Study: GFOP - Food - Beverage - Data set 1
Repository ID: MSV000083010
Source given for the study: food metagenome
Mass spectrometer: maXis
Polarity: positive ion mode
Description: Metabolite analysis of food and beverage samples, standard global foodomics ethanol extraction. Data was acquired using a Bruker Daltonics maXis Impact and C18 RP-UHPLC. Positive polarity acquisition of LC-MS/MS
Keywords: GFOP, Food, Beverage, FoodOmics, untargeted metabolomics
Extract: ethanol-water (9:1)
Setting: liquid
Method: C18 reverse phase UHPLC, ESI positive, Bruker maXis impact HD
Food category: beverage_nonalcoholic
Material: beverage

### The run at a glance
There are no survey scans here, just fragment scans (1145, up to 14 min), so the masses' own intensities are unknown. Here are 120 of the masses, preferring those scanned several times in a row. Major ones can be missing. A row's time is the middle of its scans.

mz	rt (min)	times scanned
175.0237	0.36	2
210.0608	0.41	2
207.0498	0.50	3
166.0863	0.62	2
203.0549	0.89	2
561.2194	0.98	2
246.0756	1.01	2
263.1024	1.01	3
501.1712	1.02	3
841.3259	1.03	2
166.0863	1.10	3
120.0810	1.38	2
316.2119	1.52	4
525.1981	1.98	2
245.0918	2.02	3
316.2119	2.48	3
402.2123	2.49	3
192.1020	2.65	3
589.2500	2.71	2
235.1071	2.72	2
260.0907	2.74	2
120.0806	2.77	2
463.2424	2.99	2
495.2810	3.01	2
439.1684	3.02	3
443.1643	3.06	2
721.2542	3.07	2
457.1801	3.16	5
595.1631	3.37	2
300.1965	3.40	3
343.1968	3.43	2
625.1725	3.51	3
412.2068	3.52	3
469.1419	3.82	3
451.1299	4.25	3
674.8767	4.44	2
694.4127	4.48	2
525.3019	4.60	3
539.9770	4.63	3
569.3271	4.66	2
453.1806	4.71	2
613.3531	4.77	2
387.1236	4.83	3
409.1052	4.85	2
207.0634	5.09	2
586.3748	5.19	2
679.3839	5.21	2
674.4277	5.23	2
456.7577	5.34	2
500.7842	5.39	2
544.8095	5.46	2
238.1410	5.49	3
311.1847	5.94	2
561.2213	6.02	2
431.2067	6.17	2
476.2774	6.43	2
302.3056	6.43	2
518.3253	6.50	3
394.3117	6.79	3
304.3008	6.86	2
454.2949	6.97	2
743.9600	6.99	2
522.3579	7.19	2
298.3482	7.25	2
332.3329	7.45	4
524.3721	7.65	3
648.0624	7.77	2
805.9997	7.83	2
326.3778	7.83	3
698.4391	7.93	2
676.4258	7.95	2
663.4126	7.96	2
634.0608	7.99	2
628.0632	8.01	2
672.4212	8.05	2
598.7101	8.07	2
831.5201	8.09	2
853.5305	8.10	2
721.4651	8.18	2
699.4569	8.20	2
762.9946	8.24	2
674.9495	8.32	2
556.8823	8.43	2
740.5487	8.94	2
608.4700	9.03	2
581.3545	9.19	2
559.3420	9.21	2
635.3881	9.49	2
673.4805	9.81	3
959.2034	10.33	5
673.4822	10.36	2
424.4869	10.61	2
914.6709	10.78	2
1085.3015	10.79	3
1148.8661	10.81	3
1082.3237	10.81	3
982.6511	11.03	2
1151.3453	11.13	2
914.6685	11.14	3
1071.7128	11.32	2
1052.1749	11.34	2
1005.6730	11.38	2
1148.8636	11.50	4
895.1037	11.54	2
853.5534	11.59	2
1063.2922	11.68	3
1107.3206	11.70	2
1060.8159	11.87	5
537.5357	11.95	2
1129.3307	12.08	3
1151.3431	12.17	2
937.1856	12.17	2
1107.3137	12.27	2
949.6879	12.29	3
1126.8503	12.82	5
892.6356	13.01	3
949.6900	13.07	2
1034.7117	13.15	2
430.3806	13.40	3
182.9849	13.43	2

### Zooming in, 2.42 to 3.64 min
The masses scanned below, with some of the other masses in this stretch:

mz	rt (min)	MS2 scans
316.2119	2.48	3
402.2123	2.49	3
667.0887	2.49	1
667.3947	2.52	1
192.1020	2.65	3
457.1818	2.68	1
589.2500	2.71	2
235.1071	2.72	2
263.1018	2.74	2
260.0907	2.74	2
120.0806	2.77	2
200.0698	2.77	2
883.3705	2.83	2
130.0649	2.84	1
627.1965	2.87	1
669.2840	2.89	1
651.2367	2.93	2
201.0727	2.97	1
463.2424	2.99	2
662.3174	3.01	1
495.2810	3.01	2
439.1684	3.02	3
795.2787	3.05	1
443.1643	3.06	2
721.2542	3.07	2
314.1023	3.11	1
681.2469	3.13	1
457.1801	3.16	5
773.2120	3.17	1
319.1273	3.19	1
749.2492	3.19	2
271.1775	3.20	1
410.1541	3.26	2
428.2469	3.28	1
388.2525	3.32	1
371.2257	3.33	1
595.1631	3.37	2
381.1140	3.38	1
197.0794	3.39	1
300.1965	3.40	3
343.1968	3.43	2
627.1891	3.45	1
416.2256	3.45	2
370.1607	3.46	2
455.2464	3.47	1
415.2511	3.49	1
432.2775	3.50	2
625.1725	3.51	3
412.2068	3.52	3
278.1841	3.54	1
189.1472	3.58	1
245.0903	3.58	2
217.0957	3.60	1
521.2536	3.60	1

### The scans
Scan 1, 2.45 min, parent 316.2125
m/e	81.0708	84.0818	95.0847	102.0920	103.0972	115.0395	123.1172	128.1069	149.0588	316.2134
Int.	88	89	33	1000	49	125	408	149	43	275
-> C16H30NO5+; most likely C16H29NO5 as [M+H]+. No structure assigned. Class: Fatty Acyls.
Structure candidates for C16H29NO5 [M+H]+, most likely first:
  COC(=O)CCC(=O)OCCN1C(C)(C)CC(O)CC1(C)C, p=11%
  CC1(C)CC(OC(=O)CCCC(=O)O)CC(C)(C)N1CCO (in silico), p=3%
  COC(=O)CCC(=O)OC1CC(C)(C)N(CCO)C(C)(C)C1 (in silico), p=3%
  not listed, p=83%
Peak assignments:
  316.2134 C16H30NO5+ (precursor)
  149.0588 C9H9O2+
  128.1069 C7H14NO+
  123.1172 C9H15+
  115.0395 C5H7O3+
  102.0920 C5H12NO+
  84.0818 C5H10N+
  81.0708 C6H9+

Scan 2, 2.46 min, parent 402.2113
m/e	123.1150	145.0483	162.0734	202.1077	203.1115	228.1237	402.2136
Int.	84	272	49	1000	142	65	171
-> C19H32NO8+; most likely C19H31NO8 as [M+H]+. No structure assigned. Class: Carboxylic acids and derivatives.
Structure candidates for C19H31NO8 [M+H]+, most likely first:
  CC1(C)CC(OC(=O)CCC(=O)O)CC(C)(C)N1CCOC(=O)CCC(=O)O (in silico), p=22%
  not listed, p=78%
Peak assignments:
  402.2136 C19H32NO8+ (precursor)
  228.1237 C11H18NO4+
  202.1077 C9H16NO4+
  145.0483 C6H9O4+

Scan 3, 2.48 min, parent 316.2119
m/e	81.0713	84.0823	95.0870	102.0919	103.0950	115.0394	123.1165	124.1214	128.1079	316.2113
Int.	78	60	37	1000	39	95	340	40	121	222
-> C16H30NO5+; most likely C16H29NO5 as [M+H]+. No structure assigned. Class: Fatty Acyls.
Structure candidates for C16H29NO5 [M+H]+, most likely first:
  COC(=O)CCC(=O)OCCN1C(C)(C)CC(O)CC1(C)C, p=11%
  CC1(C)CC(OC(=O)CCCC(=O)O)CC(C)(C)N1CCO (in silico), p=3%
  COC(=O)CCC(=O)OC1CC(C)(C)N(CCO)C(C)(C)C1 (in silico), p=3%
  not listed, p=83%
Peak assignments:
  316.2113 C16H30NO5+ (precursor)
  128.1079 C7H14NO+
  123.1165 C9H15+
  115.0394 C5H7O3+
  102.0919 C5H12NO+
  84.0823 C5H10N+
  81.0713 C6H9+

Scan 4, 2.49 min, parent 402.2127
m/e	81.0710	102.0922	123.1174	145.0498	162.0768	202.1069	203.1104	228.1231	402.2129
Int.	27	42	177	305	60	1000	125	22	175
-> C19H32NO8+; most likely C19H31NO8 as [M+H]+. No structure assigned. Class: Carboxylic acids and derivatives.
Structure candidates for C19H31NO8 [M+H]+, most likely first:
  CC1(C)CC(OC(=O)CCC(=O)O)CC(C)(C)N1CCOC(=O)CCC(=O)O (in silico), p=22%
  not listed, p=78%
Peak assignments:
  402.2129 C19H32NO8+ (precursor)
  202.1069 C9H16NO4+
  162.0768 C6H12NO4+
  145.0498 C6H9O4+
  123.1174 C9H15+
  102.0922 C5H12NO+

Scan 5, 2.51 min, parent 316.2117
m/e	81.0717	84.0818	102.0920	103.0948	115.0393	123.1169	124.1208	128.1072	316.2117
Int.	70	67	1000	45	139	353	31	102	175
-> C16H30NO5+; most likely C16H29NO5 as [M+H]+. No structure assigned. Class: Fatty Acyls.
Structure candidates for C16H29NO5 [M+H]+, most likely first:
  COC(=O)CCC(=O)OCCN1C(C)(C)CC(O)CC1(C)C, p=11%
  CC1(C)CC(OC(=O)CCCC(=O)O)CC(C)(C)N1CCO (in silico), p=3%
  COC(=O)CCC(=O)OC1CC(C)(C)N(CCO)C(C)(C)C1 (in silico), p=3%
  not listed, p=83%
Peak assignments:
  316.2117 C16H30NO5+ (precursor)
  128.1072 C7H14NO+
  123.1169 C9H15+
  115.0393 C5H7O3+
  102.0920 C5H12NO+
  84.0818 C5H10N+
  81.0717 C6H9+

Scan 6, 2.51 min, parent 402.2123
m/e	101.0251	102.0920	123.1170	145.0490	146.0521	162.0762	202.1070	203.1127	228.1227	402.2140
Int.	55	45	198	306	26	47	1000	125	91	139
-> C19H32NO8+; most likely C19H31NO8 as [M+H]+. No structure assigned. Class: Carboxylic acids and derivatives.
Structure candidates for C19H31NO8 [M+H]+, most likely first:
  CC1(C)CC(OC(=O)CCC(=O)O)CC(C)(C)N1CCOC(=O)CCC(=O)O (in silico), p=22%
  not listed, p=78%
Peak assignments:
  402.2140 C19H32NO8+ (precursor)
  228.1227 C11H18NO4+
  202.1070 C9H16NO4+
  162.0762 C6H12NO4+
  145.0490 C6H9O4+
  123.1170 C9H15+
  102.0920 C5H12NO+
  101.0251 C4H5O3+

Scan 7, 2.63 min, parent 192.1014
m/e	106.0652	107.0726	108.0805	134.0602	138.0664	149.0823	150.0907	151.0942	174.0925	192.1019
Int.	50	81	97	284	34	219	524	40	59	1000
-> Ion formula C11H14NO2+; adduct and structure open. Class: Pyridines and derivatives.
Peak assignments:
  192.1019 C11H14NO2+ (precursor)
  174.0925 C11H12NO+ (H2O lost)
  150.0907 C9H12NO+ (C2H2O lost)
  134.0602 C8H8NO+ (C3H6O lost)
  108.0805 C7H10N+ (C4H4O2 lost)
  106.0652 C7H8N+ (C4H6O2 lost)

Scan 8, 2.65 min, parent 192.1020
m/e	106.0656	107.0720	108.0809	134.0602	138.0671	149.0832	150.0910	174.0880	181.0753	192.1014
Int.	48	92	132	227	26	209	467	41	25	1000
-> Ion formula C11H14NO2+; adduct and structure open. Class: Pyridines and derivatives.
Peak assignments:
  192.1014 C11H14NO2+ (precursor)
  150.0910 C9H12NO+ (C2H2O lost)
  134.0602 C8H8NO+ (C3H6O lost)
  108.0809 C7H10N+ (C4H4O2 lost)
  106.0656 C7H8N+ (C4H6O2 lost)

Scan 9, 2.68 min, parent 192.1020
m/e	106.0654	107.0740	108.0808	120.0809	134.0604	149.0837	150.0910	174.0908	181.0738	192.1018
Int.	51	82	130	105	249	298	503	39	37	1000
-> Ion formula C11H14NO2+; adduct and structure open. Class: Pyridines and derivatives.
Peak assignments:
  192.1018 C11H14NO2+ (precursor)
  174.0908 C11H12NO+ (H2O lost)
  150.0910 C9H12NO+ (C2H2O lost)
  134.0604 C8H8NO+ (C3H6O lost)
  120.0809 C8H10N+ (C3H4O2 lost)
  108.0808 C7H10N+ (C4H4O2 lost)
  106.0654 C7H8N+ (C4H6O2 lost)

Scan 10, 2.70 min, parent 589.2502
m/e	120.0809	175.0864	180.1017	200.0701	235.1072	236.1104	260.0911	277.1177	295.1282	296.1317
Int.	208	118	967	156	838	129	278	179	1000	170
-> Ion formula C28H37N4O10+; adduct and structure open. Class: Carboxylic acids and derivatives.
Peak assignments:
  260.0911 C14H14NO4+
  235.1072 C12H15N2O3+
  200.0701 C12H10NO2+
  180.1017 C10H14NO2+
  175.0864 C10H11N2O+
  120.0809 C8H10N+

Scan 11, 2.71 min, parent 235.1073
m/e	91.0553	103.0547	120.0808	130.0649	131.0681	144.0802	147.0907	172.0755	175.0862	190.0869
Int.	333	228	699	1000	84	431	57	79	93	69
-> Ion formula C12H15N2O3+; adduct and structure open. Class: Carboxylic acids and derivatives.
Structure candidates for C12H14N2O3 [M+H]+, most likely first:
  2-benzyl-6-oxo-1,3-diazinane-4-carboxylic acid, O=C1CC(C(=O)O)NC(Cc2ccccc2)N1, p=7%
  O=C(O)CC1NCC(c2ccccc2)NC1=O (in silico), p=5%
  not listed, p=88%
Peak assignments:
  190.0869 C11H12NO2+ (CH3NO lost)
  175.0862 C10H11N2O+ (C2H4O2 lost)
  172.0755 C11H10NO+ (CH5NO2 lost)
  147.0907 C9H11N2+ (C3H4O3 lost)
  144.0802 C10H10N+ (C2H5NO3 lost)
  130.0649 C9H8N+
  120.0808 C8H10N+
  103.0547 C8H7+
  91.0553 C7H7+

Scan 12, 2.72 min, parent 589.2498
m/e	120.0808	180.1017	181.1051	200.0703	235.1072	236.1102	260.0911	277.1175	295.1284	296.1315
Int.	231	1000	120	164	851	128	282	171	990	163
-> Ion formula C28H37N4O10+; adduct and structure open. Class: Carboxylic acids and derivatives.
Peak assignments:
  260.0911 C14H14NO4+
  235.1072 C12H15N2O3+
  200.0703 C12H10NO2+
  180.1017 C10H14NO2+
  120.0808 C8H10N+

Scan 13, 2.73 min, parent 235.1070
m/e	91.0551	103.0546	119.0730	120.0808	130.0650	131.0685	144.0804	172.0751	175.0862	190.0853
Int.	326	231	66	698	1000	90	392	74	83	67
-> Ion formula C12H15N2O3+; adduct and structure open. Class: Carboxylic acids and derivatives.
Structure candidates for C12H14N2O3 [M+H]+, most likely first:
  2-benzyl-6-oxo-1,3-diazinane-4-carboxylic acid, O=C1CC(C(=O)O)NC(Cc2ccccc2)N1, p=7%
  O=C(O)CC1NCC(c2ccccc2)NC1=O (in silico), p=5%
  not listed, p=88%
Peak assignments:
  190.0853 C11H12NO2+ (CH3NO lost)
  175.0862 C10H11N2O+ (C2H4O2 lost)
  172.0751 C11H10NO+ (CH5NO2 lost)
  144.0804 C10H10N+ (C2H5NO3 lost)
  130.0650 C9H8N+
  120.0808 C8H10N+
  103.0546 C8H7+
  91.0551 C7H7+

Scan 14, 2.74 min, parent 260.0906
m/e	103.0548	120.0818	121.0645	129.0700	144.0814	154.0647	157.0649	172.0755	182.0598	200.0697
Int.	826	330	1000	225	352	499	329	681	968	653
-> C14H14NO4+; most likely C14H13NO4 as [M+H]+. No structure assigned. Class: Carboxylic acids and derivatives.
Structure candidates for C14H13NO4 [M+H]+, most likely first:
  methyl 2-(2,5-dioxopyrrol-1-yl)-3-phenylpropanoate, COC(=O)C(Cc1ccccc1)N1C(=O)C=CC1=O, p=39%
  not listed, p=61%
Peak assignments:
  200.0697 C12H10NO2+ (C2H4O2 lost)
  182.0598 C12H8NO+ (C2H6O3 lost)
  172.0755 C11H10NO+ (C3H4O3 lost)
  157.0649 C11H9O+
  154.0647 C11H8N+
  144.0814 C10H10N+
  129.0700 C10H9+
  121.0645 C8H9O+
  120.0818 C8H10N+
  103.0548 C8H7+

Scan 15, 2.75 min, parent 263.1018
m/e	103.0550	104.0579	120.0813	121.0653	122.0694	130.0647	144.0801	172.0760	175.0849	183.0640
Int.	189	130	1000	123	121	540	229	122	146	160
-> Best ion formula, uncertain: C13H15N2O4+. Class: Carboxylic acids and derivatives.
Structure candidates, most likely first:
  O=C(O)CC1NC(=O)C(Cc2ccccc2)NC1=O as [M+H]+, p=26%
  Asp-Phe, NC(CC(=O)O)C(=O)NC(Cc1ccccc1)C(=O)O as [M+H-H2O]+, p=7%
  not listed, p=67%
Peak assignments:
  183.0640 C9H11O4+ (C4H4N2 lost)
  172.0760 C11H10NO+ (C2H5NO3 lost)
  144.0801 C10H10N+
  130.0647 C9H8N+
  121.0653 C8H9O+
  120.0813 C8H10N+
  103.0550 C8H7+

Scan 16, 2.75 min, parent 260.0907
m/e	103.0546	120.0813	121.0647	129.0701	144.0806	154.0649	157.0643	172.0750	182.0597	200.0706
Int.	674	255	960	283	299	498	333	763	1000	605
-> C14H14NO4+; most likely C14H13NO4 as [M+H]+. No structure assigned. Class: Carboxylic acids and derivatives.
Structure candidates for C14H13NO4 [M+H]+, most likely first:
  methyl 2-(2,5-dioxopyrrol-1-yl)-3-phenylpropanoate, COC(=O)C(Cc1ccccc1)N1C(=O)C=CC1=O, p=39%
  not listed, p=61%
Peak assignments:
  200.0706 C12H10NO2+ (C2H4O2 lost)
  182.0597 C12H8NO+ (C2H6O3 lost)
  172.0750 C11H10NO+ (C3H4O3 lost)
  157.0643 C11H9O+
  154.0649 C11H8N+
  144.0806 C10H10N+
  129.0701 C10H9+
  121.0647 C8H9O+
  120.0813 C8H10N+
  103.0546 C8H7+

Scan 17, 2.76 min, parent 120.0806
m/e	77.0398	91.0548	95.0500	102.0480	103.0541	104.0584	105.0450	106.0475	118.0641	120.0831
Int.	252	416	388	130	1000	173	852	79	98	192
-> Ion formula C8H10N+; adduct and structure open.
Peak assignments:
  103.0541 C8H7+ (NH3 lost)
  91.0548 C7H7+ (CH3N lost)
  77.0398 C6H5+ (C2H5N lost)

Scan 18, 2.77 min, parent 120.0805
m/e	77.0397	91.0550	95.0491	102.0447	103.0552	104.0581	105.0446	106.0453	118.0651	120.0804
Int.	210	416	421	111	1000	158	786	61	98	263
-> Ion formula C8H10N+; adduct and structure open.
Peak assignments:
  120.0804 C8H10N+ (precursor)
  103.0552 C8H7+ (NH3 lost)
  91.0550 C7H7+ (CH3N lost)
  77.0397 C6H5+ (C2H5N lost)

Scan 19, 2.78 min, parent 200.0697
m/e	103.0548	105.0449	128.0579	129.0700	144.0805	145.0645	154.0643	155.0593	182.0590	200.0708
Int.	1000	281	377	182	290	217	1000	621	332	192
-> [M+H]+ of C12H9NO2; best candidate, uncertain: 1-(2-phenylethenyl)pyrrole-2,5-dione, O=C1C=CC(=O)N1C=Cc1ccccc1.
Structure candidates for C12H9NO2 [M+H]+, most likely first:
  1-(2-phenylethenyl)pyrrole-2,5-dione, O=C1C=CC(=O)N1C=Cc1ccccc1, p=56%
  1-(7-bicyclo[4.2.0]octa-1,3,5-trienyl)pyrrole-2,5-dione, O=C1C=CC(=O)N1C1Cc2ccccc21, p=10%
  not listed, p=34%
Peak assignments:
  200.0708 C12H10NO2+ (precursor)
  182.0590 C12H8NO+ (H2O lost)
  154.0643 C11H8N+ (CH2O2 lost)
  145.0645 C10H9O+ (C2HNO lost)
  144.0805 C10H10N+ (C2O2 lost)
  129.0700 C10H9+ (C2HNO2 lost)
  103.0548 C8H7+ (C4H3NO2 lost)

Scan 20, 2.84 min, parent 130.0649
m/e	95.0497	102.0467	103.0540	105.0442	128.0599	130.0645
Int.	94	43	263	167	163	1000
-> Ion formula C9H8N+; adduct and structure open.

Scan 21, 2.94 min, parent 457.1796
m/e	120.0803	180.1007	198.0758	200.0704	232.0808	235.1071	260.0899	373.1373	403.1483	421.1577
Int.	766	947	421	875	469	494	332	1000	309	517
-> C20H29N2O10+; most likely C20H28N2O10 as [M+H]+. No structure assigned. Class: Carboxylic acids and derivatives.
Structure candidates for C20H28N2O10 [M+H]+, most likely first:
  COC(=O)C(Cc1ccccc1)NC(=O)C(CC(=O)O)NCC(=O)C(O)C(O)C(O)CO (in silico), p=17%
  COC(=O)C(Cc1ccccc1)NC(=O)C(N)CC(=O)OC(C=O)C(O)C(O)C(O)CO, p=5%
  COC(=O)C(Cc1ccccc1)NC(=O)C(N)CC(=O)OCC(=O)C(O)C(O)C(O)CO, p=3%
  not listed, p=75%
Peak assignments:
  421.1577 C20H25N2O8+ (2 H2O lost)
  403.1483 C20H23N2O7+ (3 H2O lost)
  260.0899 C14H14NO4+
  235.1071 C12H15N2O3+
  232.0808 C9H14NO6+
  200.0704 C12H10NO2+
  198.0758 C9H12NO4+
  180.1007 C10H14NO2+
  120.0803 C8H10N+

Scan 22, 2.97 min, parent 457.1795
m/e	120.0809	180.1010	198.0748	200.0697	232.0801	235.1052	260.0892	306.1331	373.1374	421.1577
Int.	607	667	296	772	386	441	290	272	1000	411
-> C20H29N2O10+; most likely C20H28N2O10 as [M+H]+. No structure assigned. Class: Carboxylic acids and derivatives.
Structure candidates for C20H28N2O10 [M+H]+, most likely first:
  COC(=O)C(Cc1ccccc1)NC(=O)C(CC(=O)O)NCC(=O)C(O)C(O)C(O)CO (in silico), p=17%
  COC(=O)C(Cc1ccccc1)NC(=O)C(N)CC(=O)OC(C=O)C(O)C(O)C(O)CO, p=5%
  COC(=O)C(Cc1ccccc1)NC(=O)C(N)CC(=O)OCC(=O)C(O)C(O)C(O)CO, p=3%
  not listed, p=75%
Peak assignments:
  421.1577 C20H25N2O8+ (2 H2O lost)
  373.1374 C19H21N2O6+
  306.1331 C16H20NO5+
  232.0801 C9H14NO6+
  200.0697 C12H10NO2+
  198.0748 C9H12NO4+
  180.1010 C10H14NO2+
  120.0809 C8H10N+

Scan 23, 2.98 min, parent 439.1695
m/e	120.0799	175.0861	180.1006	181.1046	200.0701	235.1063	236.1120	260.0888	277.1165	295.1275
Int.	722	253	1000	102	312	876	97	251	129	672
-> Ion formula C20H27N2O9+; adduct and structure open. This ion alone may not settle the call.
Peak assignments:
  295.1275 C14H19N2O5+
  277.1165 C14H17N2O4+
  235.1063 C12H15N2O3+
  200.0701 C12H10NO2+
  180.1006 C10H14NO2+
  175.0861 C10H11N2O+
  120.0799 C8H10N+

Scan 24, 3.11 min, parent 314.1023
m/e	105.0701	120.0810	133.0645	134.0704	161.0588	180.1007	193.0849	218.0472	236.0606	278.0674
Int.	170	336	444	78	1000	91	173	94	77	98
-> [M+H]+ of C14H19NO5S; best candidate, uncertain: S-sinapyl-cysteine, COc1cc(C=CCSCC(N)C(=O)O)cc(OC)c1O.
Structure candidates for C14H19NO5S [M+H]+, most likely first:
  S-sinapyl-cysteine, COc1cc(C=CCSCC(N)C(=O)O)cc(OC)c1O, p=70%
  COc1cc(C=CCNC(CS)C(=O)O)cc(OC)c1O, p=6%
  not listed, p=24%
Peak assignments:
  236.0606 C8H14NO5S+ (C6H6 lost)
  193.0849 C11H13O3+
  180.1007 C10H14NO2+
  161.0588 C10H9O2+
  133.0645 C9H9O+
  120.0810 C8H10N+
  105.0701 C8H9+

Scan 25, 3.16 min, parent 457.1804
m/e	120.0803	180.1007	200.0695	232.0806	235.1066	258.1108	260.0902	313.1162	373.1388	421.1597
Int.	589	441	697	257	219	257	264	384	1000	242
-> C20H29N2O10+; most likely C20H28N2O10 as [M+H]+. No structure assigned. Class: Carboxylic acids and derivatives.
Structure candidates for C20H28N2O10 [M+H]+, most likely first:
  COC(=O)C(Cc1ccccc1)NC(=O)C(CC(=O)O)NCC(=O)C(O)C(O)C(O)CO (in silico), p=17%
  COC(=O)C(Cc1ccccc1)NC(=O)C(N)CC(=O)OC(C=O)C(O)C(O)C(O)CO, p=5%
  COC(=O)C(Cc1ccccc1)NC(=O)C(N)CC(=O)OCC(=O)C(O)C(O)C(O)CO, p=3%
  not listed, p=75%
Peak assignments:
  421.1597 C20H25N2O8+ (2 H2O lost)
  373.1388 C19H21N2O6+
  260.0902 C14H14NO4+
  258.1108 C15H16NO3+
  235.1066 C12H15N2O3+
  232.0806 C9H14NO6+
  200.0695 C12H10NO2+
  180.1007 C10H14NO2+
  120.0803 C8H10N+

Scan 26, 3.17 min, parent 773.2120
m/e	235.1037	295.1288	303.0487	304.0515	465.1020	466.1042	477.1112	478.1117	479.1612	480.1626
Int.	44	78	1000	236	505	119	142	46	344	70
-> [M+H]+ of C33H40O21; a weak lead is CC1OC(OCC2OC(Oc3cc(O)c4c(=O)c(OC5OC(CO)C(O)C(O)C5O)c(-c5ccc(O)c(O)c5)oc4c3)C(O)C(O)C2O)C(O)C(O)C1O or something close to it. Class: Flavonoids.
Peak assignments:
  479.1612 C16H31O16+
  477.1112 C15H25O17+
  465.1020 C21H21O12+
  303.0487 C15H11O7+

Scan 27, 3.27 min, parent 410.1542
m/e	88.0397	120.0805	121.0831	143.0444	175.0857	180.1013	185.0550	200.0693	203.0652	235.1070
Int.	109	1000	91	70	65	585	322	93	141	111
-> C18H24N3O8+; most likely C18H23N3O8 as [M+H]+. No structure assigned.
Structure candidates for C18H23N3O8 [M+H]+, most likely first:
  COC(=O)C(Cc1ccccc1)NC(=O)C(CC(=O)O)NC(=O)C(N)CC(=O)O (in silico), p=23%
  not listed, p=77%
Peak assignments:
  235.1070 C12H15N2O3+
  203.0652 C7H11N2O5+
  200.0693 C12H10NO2+
  185.0550 C7H9N2O4+
  180.1013 C10H14NO2+
  175.0857 C10H11N2O+
  143.0444 C5H7N2O3+
  120.0805 C8H10N+
  88.0397 C3H6NO2+

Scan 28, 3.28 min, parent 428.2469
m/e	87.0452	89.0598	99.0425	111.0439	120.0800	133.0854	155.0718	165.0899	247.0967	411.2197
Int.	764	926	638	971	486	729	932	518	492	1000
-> Ion formula C18H38NO10+; adduct and structure open.
Peak assignments:
  411.2197 C18H35O10+ (NH3 lost)
  165.0899 C10H13O2+
  155.0718 C8H11O3+
  111.0439 C6H7O2+
  99.0425 C5H7O2+
  89.0598 C4H9O2+
  87.0452 C4H7O2+

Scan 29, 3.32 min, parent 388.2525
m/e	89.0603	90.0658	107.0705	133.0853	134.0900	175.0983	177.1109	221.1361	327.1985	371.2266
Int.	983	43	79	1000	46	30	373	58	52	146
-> [M+NH4]+ of C16H34O9, probably Octaethylene glycol, OCCOCCOCCOCCOCCOCCOCCOCCO. Class: Organooxygen compounds.
Structure candidates for C16H34O9 [M+NH4]+, most likely first:
  Octaethylene glycol, OCCOCCOCCOCCOCCOCCOCCOCCO, p=89%
  not listed, p=11%
Peak assignments:
  371.2266 C16H35O9+ (NH3 lost)
  327.1985 C14H31O8+ (C2H7NO lost)
  107.0705 C4H11O3+
  89.0603 C4H9O2+

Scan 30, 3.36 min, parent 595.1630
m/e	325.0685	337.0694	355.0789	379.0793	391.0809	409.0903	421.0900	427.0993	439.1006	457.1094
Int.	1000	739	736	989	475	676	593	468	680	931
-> Ion formula C27H31O15+; adduct and structure open.
Peak assignments:
  457.1094 C23H21O10+
  427.0993 C22H19O9+
  355.0789 C19H15O7+
  337.0694 C19H13O6+

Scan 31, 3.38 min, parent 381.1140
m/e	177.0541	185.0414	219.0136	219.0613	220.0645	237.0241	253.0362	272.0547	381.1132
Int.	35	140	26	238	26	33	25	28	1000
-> [M+Na]+ of C16H22O9; a weak lead is COc1cc(C(C)=O)cc(OC)c1OC1OC(CO)C(O)C(O)C1O or something close to it. Class: Organooxygen compounds.
Structure candidates for C16H22O9 [M+Na]+, most likely first:
  COc1cc(C(C)=O)cc(OC)c1OC1OC(CO)C(O)C(O)C1O, p=16%
  not listed, p=84%
Peak assignments:
  381.1132 C16H22NaO9+ (precursor)
  253.0362 C11H9O7+
  219.0613 C10H12NaO4+
  185.0414 C6H10NaO5+

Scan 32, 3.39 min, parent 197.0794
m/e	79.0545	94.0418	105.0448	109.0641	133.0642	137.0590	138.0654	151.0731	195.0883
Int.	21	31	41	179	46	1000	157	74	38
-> C10H13O4+; most likely C10H12O4 as [M+H]+. No structure assigned.
Peak assignments:
  137.0590 C8H9O2+ (C2H4O2 lost)
  133.0642 C9H9O+ (CH2O2 + H2O lost)
  109.0641 C7H9O+ (C3H4O3 lost)

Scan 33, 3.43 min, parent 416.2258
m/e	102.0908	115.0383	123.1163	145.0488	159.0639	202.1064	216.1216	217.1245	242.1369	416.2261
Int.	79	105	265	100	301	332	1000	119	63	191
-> C20H34NO8+; most likely C20H33NO8 as [M+H]+. No structure assigned.
Structure candidates for C20H33NO8 [M+H]+, most likely first:
  COC(=O)CCC(=O)OCCN1C(C)(C)CC(OC(=O)CCC(=O)O)CC1(C)C (in silico), p=17%
  not listed, p=83%
Peak assignments:
  416.2261 C20H34NO8+ (precursor)
  242.1369 C12H20NO4+
  216.1216 C10H18NO4+
  202.1064 C9H16NO4+
  159.0639 C7H11O4+
  145.0488 C6H9O4+
  123.1163 C9H15+
  115.0383 C5H7O3+
  102.0908 C5H12NO+

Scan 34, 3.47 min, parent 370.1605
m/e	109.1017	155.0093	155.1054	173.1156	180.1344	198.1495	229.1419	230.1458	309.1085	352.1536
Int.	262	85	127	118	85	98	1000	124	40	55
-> Ion formula C14H29NO8P+; adduct and structure open. Class: Glycerophospholipids.
Peak assignments:
  352.1536 C14H27NO7P+ (H2O lost)
  229.1419 C12H21O4+
  198.1495 C11H20NO2+
  173.1156 C9H17O3+
  155.1054 C9H15O2+
  155.0093 C3H8O5P+
  109.1017 C8H13+

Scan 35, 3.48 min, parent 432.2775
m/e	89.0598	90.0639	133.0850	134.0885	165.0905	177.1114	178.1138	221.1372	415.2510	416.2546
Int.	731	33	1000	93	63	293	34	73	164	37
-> [M+NH4]+ of C18H38O10, probably Nonaethylene glycol, OCCOCCOCCOCCOCCOCCOCCOCCOCCO. Class: Organooxygen compounds.
Structure candidates for C18H38O10 [M+NH4]+, most likely first:
  Nonaethylene glycol, OCCOCCOCCOCCOCCOCCOCCOCCOCCO, p=79%
  not listed, p=21%
Peak assignments:
  415.2510 C18H39O10+ (NH3 lost)
  221.1372 C10H21O5+
  165.0905 C10H13O2+
  89.0598 C4H9O2+

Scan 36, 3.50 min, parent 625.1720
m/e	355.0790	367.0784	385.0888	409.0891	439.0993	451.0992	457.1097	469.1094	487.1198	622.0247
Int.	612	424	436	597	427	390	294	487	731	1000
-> Ion formula C28H33O16+; adduct and structure open. Much of the strong signal is not assigned to this ion.

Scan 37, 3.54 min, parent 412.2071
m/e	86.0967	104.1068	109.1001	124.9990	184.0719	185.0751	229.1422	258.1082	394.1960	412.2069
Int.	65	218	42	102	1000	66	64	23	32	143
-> Tentatively the lipid LPC 9:1;O (C17H34NO8P, [M+H]+).
Peak assignments:
  412.2069 C17H35NO8P+ (precursor)
  229.1422 C12H21O4+
  184.0719 C5H15NO4P+
  124.9990 C2H6O4P+
  109.1001 C8H13+
  104.1068 C5H14NO+
  86.0967 C5H12N+

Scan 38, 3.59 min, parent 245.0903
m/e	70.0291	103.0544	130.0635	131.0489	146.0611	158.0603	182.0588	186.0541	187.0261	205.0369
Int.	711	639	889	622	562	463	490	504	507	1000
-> Best ion formula, uncertain: C13H13N2O3+. This scan alone may not settle the call.
Peak assignments:
  186.0541 C11H8NO2+ (C2H5NO lost)
  182.0588 C12H8NO+ (CH5NO2 lost)
  158.0603 C10H8NO+ (C3H5NO2 lost)
  146.0611 C9H8NO+ (C4H5NO2 lost)
  131.0489 C9H7O+
  130.0635 C9H8N+
  103.0544 C8H7+
  70.0291 C3H4NO+

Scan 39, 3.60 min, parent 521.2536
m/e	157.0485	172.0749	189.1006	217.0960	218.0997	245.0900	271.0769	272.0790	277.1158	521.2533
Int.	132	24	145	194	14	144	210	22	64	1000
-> Best ion formula, uncertain: C24H41O12+. This scan alone may not settle the call.

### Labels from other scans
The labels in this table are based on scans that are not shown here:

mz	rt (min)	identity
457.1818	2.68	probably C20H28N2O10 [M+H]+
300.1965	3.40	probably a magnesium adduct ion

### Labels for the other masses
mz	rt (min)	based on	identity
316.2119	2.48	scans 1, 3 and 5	probably C16H29NO5 [M+H]+
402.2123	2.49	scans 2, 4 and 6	probably C19H31NO8 [M+H]+
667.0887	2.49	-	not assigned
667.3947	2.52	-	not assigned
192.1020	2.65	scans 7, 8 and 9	C11H14NO2+
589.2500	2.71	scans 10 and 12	C28H37N4O10+
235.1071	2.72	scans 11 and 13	C12H15N2O3+
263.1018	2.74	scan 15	tentatively C13H15N2O4+
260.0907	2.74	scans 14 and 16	probably C14H13NO4 [M+H]+
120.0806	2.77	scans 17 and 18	C8H10N+
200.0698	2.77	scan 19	tentatively 1-(2-phenylethenyl)pyrrole-2,5-dione, C12H9NO2 [M+H]+
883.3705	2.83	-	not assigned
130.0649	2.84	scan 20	probably C9H8N+
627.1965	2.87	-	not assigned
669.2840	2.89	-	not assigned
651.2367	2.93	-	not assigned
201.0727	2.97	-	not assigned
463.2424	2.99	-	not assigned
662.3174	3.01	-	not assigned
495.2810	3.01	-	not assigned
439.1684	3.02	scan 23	probably C20H27N2O9+
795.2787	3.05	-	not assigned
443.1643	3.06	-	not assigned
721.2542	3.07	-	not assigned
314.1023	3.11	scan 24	tentatively S-sinapyl-cysteine, C14H19NO5S [M+H]+
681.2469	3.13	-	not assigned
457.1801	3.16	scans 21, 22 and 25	probably C20H28N2O10 [M+H]+
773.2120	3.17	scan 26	tentatively CC1OC(OCC2OC(Oc3cc(O)c4c(=O)c(OC5OC(CO)C(O)C(O)C5O)c(-c5ccc(O)c(O)c5)oc4c3)C(O)C(O)C2O)C(O)C(O)C1O or an isomer, C33H40O21 [M+H]+
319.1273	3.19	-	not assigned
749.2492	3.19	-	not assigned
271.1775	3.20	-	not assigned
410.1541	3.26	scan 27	probably C18H23N3O8 [M+H]+
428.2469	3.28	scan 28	C18H38NO10+
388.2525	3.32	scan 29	likely Octaethylene glycol, C16H34O9 [M+NH4]+, usually a lab contaminant
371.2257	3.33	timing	probably [M+H]+ of the molecule that gives 388.2525 (likely Octaethylene glycol), usually a lab contaminant
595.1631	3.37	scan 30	C27H31O15+
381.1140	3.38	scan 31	tentatively COc1cc(C(C)=O)cc(OC)c1OC1OC(CO)C(O)C(O)C1O or an isomer, C16H22O9 [M+Na]+
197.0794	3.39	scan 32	probably C10H12O4 [M+H]+
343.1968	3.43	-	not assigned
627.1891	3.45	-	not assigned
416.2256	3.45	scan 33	probably C20H33NO8 [M+H]+
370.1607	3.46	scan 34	C14H29NO8P+
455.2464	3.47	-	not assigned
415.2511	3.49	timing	probably [M+H]+ of the molecule that gives 432.2775 (likely Nonaethylene glycol), usually a lab contaminant
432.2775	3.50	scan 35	likely Nonaethylene glycol, C18H38O10 [M+NH4]+, usually a lab contaminant
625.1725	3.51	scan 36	probably C28H33O16+ (the spectrum may be mixed)
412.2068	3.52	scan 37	tentatively LPC 9:1;O, C17H34NO8P [M+H]+
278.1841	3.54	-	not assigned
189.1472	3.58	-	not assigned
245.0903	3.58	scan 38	tentatively C13H13N2O3+
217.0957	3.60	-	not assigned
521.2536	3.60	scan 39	tentatively C24H41O12+

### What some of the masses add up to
- At 3.32 min, 2 masses probably come from one molecule, likely Octaethylene glycol (C16H34O9), usually a lab contaminant: 388.2525 [M+NH4]+ and 371.2257 [M+H]+.
- At 3.50 min, 2 masses probably come from one molecule, likely Nonaethylene glycol (C18H38O10), usually a lab contaminant: 432.2775 [M+NH4]+ and 415.2511 [M+H]+.